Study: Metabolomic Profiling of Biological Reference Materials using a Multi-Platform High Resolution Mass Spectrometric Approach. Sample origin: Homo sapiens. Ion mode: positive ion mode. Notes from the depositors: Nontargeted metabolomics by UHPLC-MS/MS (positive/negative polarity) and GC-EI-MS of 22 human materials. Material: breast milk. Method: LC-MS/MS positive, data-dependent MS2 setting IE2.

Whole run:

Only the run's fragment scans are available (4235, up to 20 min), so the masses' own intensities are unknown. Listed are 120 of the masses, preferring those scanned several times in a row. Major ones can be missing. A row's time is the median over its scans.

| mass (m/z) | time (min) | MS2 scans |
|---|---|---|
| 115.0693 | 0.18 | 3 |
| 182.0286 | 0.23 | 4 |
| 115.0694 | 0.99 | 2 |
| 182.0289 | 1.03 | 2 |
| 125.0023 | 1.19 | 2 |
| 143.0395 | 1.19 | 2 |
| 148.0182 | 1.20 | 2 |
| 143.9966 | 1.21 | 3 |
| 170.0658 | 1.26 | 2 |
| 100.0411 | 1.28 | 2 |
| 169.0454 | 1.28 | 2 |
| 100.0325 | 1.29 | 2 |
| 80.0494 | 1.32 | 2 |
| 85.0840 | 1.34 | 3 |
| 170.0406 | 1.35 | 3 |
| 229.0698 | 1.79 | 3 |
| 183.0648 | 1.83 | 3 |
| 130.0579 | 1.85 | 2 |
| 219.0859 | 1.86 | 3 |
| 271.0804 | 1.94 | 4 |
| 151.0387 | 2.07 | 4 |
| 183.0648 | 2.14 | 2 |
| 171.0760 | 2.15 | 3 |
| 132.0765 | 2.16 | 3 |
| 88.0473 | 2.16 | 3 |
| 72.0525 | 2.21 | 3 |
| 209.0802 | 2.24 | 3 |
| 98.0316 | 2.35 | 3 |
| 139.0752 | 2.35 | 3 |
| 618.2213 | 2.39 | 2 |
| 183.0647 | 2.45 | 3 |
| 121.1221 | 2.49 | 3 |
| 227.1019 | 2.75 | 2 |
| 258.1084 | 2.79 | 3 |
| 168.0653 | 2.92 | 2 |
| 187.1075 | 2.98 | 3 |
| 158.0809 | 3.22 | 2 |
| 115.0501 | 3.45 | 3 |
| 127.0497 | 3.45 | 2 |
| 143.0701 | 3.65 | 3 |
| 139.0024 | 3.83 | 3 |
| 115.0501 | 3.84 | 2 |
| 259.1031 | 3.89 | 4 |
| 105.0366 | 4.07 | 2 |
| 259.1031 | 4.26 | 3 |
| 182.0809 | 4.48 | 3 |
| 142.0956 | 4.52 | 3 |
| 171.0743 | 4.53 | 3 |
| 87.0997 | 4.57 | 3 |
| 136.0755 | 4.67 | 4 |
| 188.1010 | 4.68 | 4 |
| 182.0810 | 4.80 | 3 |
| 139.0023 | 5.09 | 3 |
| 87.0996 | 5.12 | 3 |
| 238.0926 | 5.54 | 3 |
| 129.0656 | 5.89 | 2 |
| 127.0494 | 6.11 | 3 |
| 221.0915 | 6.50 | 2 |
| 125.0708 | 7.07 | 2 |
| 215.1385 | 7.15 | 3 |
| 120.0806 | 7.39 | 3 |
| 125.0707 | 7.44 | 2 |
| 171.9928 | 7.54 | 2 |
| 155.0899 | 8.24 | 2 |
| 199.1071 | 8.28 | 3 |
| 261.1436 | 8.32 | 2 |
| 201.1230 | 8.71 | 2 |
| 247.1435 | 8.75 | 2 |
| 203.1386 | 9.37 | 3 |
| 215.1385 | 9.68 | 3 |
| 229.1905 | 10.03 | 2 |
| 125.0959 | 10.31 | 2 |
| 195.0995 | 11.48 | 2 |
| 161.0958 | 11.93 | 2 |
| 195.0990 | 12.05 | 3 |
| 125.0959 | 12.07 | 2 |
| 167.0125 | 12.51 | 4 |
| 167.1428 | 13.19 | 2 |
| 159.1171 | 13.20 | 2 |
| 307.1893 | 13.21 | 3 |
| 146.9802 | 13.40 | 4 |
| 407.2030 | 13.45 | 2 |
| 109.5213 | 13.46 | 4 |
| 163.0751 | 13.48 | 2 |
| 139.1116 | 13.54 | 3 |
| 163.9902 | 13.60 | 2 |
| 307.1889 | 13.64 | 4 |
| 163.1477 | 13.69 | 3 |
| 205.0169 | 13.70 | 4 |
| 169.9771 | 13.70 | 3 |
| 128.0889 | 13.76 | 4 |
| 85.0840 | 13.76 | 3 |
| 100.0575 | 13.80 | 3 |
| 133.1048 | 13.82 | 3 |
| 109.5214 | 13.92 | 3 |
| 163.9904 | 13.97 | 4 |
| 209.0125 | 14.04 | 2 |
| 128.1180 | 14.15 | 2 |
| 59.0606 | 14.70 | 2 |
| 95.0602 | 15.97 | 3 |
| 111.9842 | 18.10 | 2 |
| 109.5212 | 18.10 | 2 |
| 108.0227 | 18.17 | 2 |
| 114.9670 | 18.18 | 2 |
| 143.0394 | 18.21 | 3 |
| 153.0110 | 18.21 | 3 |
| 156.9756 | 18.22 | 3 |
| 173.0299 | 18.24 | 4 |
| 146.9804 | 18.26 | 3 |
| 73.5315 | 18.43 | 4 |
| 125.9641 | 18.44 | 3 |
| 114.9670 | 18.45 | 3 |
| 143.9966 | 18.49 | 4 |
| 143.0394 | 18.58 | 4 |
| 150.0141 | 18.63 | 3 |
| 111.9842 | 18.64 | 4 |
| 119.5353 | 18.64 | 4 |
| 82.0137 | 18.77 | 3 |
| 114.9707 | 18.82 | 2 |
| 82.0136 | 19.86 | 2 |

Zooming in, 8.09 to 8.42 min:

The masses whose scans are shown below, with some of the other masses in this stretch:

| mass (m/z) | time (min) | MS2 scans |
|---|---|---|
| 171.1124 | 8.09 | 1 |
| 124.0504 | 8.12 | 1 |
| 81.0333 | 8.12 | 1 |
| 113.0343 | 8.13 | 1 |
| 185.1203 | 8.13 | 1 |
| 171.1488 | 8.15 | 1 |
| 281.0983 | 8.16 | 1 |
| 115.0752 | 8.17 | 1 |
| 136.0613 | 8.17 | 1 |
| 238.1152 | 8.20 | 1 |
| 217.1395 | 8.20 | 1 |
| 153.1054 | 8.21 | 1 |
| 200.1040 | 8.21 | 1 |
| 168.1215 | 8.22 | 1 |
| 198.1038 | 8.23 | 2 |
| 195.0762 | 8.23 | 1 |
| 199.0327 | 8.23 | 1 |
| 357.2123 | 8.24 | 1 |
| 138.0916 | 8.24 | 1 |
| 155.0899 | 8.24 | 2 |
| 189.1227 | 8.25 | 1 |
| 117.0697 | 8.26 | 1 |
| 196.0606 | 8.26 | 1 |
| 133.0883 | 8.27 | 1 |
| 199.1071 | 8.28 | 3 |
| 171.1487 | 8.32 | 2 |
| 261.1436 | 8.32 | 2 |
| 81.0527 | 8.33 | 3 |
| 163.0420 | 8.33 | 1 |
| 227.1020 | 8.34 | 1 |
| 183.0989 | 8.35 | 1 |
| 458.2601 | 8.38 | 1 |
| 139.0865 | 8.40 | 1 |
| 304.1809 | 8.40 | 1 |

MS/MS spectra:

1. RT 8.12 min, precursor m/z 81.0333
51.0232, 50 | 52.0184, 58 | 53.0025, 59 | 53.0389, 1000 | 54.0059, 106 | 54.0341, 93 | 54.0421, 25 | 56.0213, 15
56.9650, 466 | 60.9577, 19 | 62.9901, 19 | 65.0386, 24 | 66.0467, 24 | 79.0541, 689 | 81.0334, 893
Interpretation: Ion formula C5H5O+; adduct and structure open.

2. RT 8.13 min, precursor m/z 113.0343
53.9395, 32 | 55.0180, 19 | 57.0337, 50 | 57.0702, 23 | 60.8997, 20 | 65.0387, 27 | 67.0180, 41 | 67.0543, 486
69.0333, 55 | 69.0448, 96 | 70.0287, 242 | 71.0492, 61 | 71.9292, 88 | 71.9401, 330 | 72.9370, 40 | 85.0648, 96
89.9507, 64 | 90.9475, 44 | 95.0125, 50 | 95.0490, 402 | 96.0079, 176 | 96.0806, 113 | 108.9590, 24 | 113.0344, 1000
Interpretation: Likely Uracil, O=c1cc[nH]c(=O)[nH]1 (C4H4N2O2, [M+H]+).

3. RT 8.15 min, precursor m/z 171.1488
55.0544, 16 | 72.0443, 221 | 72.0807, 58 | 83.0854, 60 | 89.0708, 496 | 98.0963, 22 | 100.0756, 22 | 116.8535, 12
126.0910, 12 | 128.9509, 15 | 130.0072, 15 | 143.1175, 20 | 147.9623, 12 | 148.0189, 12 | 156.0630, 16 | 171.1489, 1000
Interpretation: Ion C9H19N2O+, likely [M+H]+ of C9H18N2O; structure open. Confidence 0.88.
Candidates for C9H18N2O [M+H]+, with the chance of each:
- 3-Cyclohexyl-1,1-dimethylurea, CN(C)C(=O)NC1CCCCC1: 27%
- something else: 73%
Fragment ions:
- 72.0443: C3H6NO+
- 72.0807: C4H10N+
- 83.0854: C6H11+
- 89.0708: C3H9N2O+
- 98.0963: C6H12N+
- 100.0756: C5H10NO+
- 143.1175: C7H15N2O+
- 171.1489: C9H19N2O+ (precursor)

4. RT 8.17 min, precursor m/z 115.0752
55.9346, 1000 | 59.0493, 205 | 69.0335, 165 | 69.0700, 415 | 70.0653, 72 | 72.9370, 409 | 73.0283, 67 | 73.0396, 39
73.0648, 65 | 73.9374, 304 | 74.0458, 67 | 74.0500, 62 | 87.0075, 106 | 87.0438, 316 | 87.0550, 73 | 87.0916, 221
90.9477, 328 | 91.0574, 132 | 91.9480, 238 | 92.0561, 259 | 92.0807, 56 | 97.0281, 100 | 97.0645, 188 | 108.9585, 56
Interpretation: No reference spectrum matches. No formula scored well. Neutral losses: H2O to 97.0645, C2H4 to 87.0438, CH2O2 to 69.0700, C2H6O to 69.0335. Fragments with one fitting formula: 97.0645 C6H9O+, 87.0550 C3H7N2O+, 87.0438 C4H7O2+, 73.0648 C4H9O+, 73.0283 C3H5O2+, 70.0653 C4H8N+, 69.0700 C5H9+, 69.0335 C4H5O+, 59.0493 C3H7O+.

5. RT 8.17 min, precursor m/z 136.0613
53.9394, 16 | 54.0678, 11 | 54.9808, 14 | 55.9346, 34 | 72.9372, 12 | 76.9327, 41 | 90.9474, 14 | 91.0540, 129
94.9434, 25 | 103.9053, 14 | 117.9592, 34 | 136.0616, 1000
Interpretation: Ion formula C5H6N5+; adduct and structure open. A better scan would help confirm this.

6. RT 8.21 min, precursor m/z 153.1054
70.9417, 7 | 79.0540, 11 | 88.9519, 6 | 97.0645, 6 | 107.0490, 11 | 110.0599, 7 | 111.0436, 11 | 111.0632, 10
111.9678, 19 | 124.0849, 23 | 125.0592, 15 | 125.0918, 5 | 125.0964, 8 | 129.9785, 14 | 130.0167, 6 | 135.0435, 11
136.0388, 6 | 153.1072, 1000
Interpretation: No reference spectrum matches. No formula scored well.

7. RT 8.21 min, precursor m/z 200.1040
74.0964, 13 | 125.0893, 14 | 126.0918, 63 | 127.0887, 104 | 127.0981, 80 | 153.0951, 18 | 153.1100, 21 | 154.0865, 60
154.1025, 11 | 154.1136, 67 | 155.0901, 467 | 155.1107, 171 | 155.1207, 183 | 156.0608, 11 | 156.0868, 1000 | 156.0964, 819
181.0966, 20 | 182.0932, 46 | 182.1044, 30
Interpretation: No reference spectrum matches. No formula scored well. Fragments with one fitting formula: 154.0865 C8H12NO2+, 126.0918 C7H12NO+.

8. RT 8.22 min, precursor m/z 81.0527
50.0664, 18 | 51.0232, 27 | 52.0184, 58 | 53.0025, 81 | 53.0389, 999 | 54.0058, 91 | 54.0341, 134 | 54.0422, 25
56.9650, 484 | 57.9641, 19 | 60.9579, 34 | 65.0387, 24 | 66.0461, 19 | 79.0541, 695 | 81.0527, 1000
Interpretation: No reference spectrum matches. No formula scored well.

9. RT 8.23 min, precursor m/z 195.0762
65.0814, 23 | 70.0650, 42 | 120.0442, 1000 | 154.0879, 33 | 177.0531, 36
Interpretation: [M+H]+ of C9H10N2O3; best candidate, uncertain: 4-Aminohippuric acid, Nc1ccc(C(=O)NCC(=O)O)cc1. Confidence 0.55.
Candidates for C9H10N2O3 [M+H]+, with the chance of each:
- 4-Aminohippuric acid, Nc1ccc(C(=O)NCC(=O)O)cc1: 55%
- 4-pyridylacetylglycine, O=C(O)CNC(=O)Cc1ccncc1: 9%
- something else: 36%
Fragment ions:
- 70.0650: C4H8N+
- 120.0442: C7H6NO+

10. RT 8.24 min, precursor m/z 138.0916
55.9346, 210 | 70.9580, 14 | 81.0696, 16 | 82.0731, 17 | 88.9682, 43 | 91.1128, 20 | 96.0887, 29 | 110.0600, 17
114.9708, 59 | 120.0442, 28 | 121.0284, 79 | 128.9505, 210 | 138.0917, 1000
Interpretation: Reads as inorganic or metal-containing ion. Confidence 0.80.

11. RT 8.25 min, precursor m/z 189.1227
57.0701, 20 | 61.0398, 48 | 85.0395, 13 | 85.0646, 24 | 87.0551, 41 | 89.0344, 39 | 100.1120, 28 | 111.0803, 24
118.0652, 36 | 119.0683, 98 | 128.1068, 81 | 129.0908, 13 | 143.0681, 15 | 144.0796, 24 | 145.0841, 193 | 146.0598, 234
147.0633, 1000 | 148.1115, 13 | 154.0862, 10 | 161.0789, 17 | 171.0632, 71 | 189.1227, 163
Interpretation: Reads as siloxane background ion. Confidence 0.95.

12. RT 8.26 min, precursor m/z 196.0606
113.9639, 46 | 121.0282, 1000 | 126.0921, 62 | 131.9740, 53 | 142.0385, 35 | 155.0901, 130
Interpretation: Ion formula C9H10NO4+; adduct and structure open. Confidence 1.00.
Fragment ions:
- 121.0282: C7H5O2+

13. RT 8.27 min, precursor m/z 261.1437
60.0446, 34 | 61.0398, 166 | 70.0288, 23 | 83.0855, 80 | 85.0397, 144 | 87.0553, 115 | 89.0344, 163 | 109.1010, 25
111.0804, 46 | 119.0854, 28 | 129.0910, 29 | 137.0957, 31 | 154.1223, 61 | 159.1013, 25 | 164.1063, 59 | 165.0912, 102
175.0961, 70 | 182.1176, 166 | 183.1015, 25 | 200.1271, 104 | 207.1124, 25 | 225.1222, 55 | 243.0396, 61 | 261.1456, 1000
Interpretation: Ion formula C11H21N2O5+; adduct and structure open. Confidence 0.92.
Fragment ions:
- 60.0446: C2H6NO+
- 70.0288: C3H4NO+
- 83.0855: C6H11+
- 85.0397: C3H5N2O+
- 87.0553: C3H7N2O+
- 89.0344: C2H5N2O2+
- 109.1010: C8H13+
- 111.0804: C7H11O+
- 119.0854: C9H11+
- 129.0910: C7H13O2+
- 137.0957: C9H13O+
- 154.1223: C9H16NO+
- 159.1013: C8H15O3+
- 164.1063: C10H14NO+
- 165.0912: C10H13O2+
- 175.0961: C8H15O4+
- 182.1176: C10H16NO2+
- 183.1015: C10H15O3+
- 200.1271: C10H18NO3+
- 207.1124: C11H15N2O2+
- 225.1222: C11H17N2O3+
- 261.1456: C11H21N2O5+ (precursor)

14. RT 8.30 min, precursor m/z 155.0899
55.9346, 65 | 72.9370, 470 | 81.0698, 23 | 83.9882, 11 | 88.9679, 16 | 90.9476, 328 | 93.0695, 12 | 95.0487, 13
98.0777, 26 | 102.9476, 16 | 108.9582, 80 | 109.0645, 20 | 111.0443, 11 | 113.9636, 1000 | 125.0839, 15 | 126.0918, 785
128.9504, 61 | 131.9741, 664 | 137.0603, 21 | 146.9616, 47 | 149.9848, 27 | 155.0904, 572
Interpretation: Reads as inorganic or metal-containing ion. A better scan would help confirm this. Confidence 0.78.

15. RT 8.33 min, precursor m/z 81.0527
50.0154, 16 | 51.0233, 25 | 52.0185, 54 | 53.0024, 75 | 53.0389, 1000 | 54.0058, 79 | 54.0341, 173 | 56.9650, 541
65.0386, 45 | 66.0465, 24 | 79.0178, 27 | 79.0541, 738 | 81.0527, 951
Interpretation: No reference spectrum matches. No formula scored well.

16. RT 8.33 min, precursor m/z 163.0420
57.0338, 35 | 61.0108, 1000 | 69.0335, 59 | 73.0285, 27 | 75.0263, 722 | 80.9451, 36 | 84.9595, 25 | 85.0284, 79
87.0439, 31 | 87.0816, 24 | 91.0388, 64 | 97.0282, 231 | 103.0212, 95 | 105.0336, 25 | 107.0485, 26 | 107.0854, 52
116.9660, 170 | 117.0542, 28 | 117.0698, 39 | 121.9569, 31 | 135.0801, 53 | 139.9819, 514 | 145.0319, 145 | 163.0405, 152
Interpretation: [M+H]+ of C6H10O3S; best candidate, uncertain: 5-methylsulfanyl-3-oxopentanoic acid, CSCCC(=O)CC(=O)O. Confidence 0.53.
Candidates for C6H10O3S [M+H]+, with the chance of each:
- 5-methylsulfanyl-3-oxopentanoic acid, CSCCC(=O)CC(=O)O: 53%
- something else: 47%
Fragment ions:
- 61.0108: C2H5S+
- 69.0335: C4H5O+
- 75.0263: C3H7S+
- 85.0284: C4H5O2+
- 91.0388: C3H7O3+
- 97.0282: C5H5O2+
- 103.0212: C4H7OS+
- 145.0319: C6H9O2S+
- 163.0405: C6H11O3S+ (precursor)

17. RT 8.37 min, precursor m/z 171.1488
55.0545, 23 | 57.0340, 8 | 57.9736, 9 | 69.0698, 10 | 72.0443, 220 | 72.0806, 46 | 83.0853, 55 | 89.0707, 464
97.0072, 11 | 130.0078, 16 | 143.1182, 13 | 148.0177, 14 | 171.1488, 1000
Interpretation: Ion C9H19N2O+, likely [M+H]+ of C9H18N2O; structure open. Confidence 0.89.
Candidates for C9H18N2O [M+H]+, with the chance of each:
- 3-Cyclohexyl-1,1-dimethylurea, CN(C)C(=O)NC1CCCCC1: 28%
- something else: 72%
Fragment ions:
- 55.0545: C4H7+
- 72.0443: C3H6NO+
- 72.0806: C4H10N+
- 83.0853: C6H11+
- 89.0707: C3H9N2O+
- 171.1488: C9H19N2O+ (precursor)

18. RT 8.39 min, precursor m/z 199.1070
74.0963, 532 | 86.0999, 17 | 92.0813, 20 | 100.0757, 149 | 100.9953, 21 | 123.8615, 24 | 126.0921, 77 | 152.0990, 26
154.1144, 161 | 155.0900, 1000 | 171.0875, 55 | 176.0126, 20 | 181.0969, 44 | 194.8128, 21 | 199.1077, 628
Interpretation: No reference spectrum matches. No formula scored well. Fragments with one fitting formula: 171.0875 C6H11N4O2+, 100.0757 C5H10NO+, 74.0963 C4H12N+.

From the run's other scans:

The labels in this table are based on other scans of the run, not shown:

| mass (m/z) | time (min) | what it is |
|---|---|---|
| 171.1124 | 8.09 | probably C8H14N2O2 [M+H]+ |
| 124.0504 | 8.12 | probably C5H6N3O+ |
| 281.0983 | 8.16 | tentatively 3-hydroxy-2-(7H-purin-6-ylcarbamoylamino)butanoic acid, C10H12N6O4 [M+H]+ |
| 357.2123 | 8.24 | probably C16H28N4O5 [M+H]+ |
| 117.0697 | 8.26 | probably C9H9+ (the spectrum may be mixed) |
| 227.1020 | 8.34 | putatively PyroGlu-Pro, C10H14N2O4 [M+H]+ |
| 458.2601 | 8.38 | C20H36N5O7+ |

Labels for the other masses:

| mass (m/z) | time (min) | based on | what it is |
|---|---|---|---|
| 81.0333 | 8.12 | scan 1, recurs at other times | probably C5H5O+ (perhaps background, or a peak's tail) |
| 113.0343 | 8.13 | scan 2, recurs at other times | likely Uracil, C4H4N2O2 [M+H]+ (perhaps background, or a peak's tail) |
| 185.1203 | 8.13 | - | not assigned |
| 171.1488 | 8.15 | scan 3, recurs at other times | probably C9H18N2O [M+H]+ (perhaps background, or a peak's tail) |
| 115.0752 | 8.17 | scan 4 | not assigned |
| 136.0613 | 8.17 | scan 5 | probably C5H6N5+ |
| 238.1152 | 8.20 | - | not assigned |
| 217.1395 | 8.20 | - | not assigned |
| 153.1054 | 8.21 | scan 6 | not assigned |
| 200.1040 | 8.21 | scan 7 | not assigned |
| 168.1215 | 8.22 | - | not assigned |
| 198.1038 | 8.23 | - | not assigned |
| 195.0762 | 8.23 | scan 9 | tentatively 4-Aminohippuric acid, C9H10N2O3 [M+H]+ |
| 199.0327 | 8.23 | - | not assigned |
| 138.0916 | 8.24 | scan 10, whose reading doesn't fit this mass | not assigned |
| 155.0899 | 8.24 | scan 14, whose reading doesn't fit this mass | not assigned |
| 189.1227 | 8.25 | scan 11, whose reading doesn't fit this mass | not assigned |
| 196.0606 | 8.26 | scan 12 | C9H10NO4+ |
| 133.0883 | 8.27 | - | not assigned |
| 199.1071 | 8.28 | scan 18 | not assigned |
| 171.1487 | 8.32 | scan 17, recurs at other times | probably C9H18N2O [M+H]+ (perhaps background, or a peak's tail) |
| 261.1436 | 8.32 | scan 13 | C11H21N2O5+ |
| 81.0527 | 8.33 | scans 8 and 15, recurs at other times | not assigned (perhaps background, or a peak's tail) |
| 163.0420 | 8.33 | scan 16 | tentatively 5-methylsulfanyl-3-oxopentanoic acid, C6H10O3S [M+H]+ |
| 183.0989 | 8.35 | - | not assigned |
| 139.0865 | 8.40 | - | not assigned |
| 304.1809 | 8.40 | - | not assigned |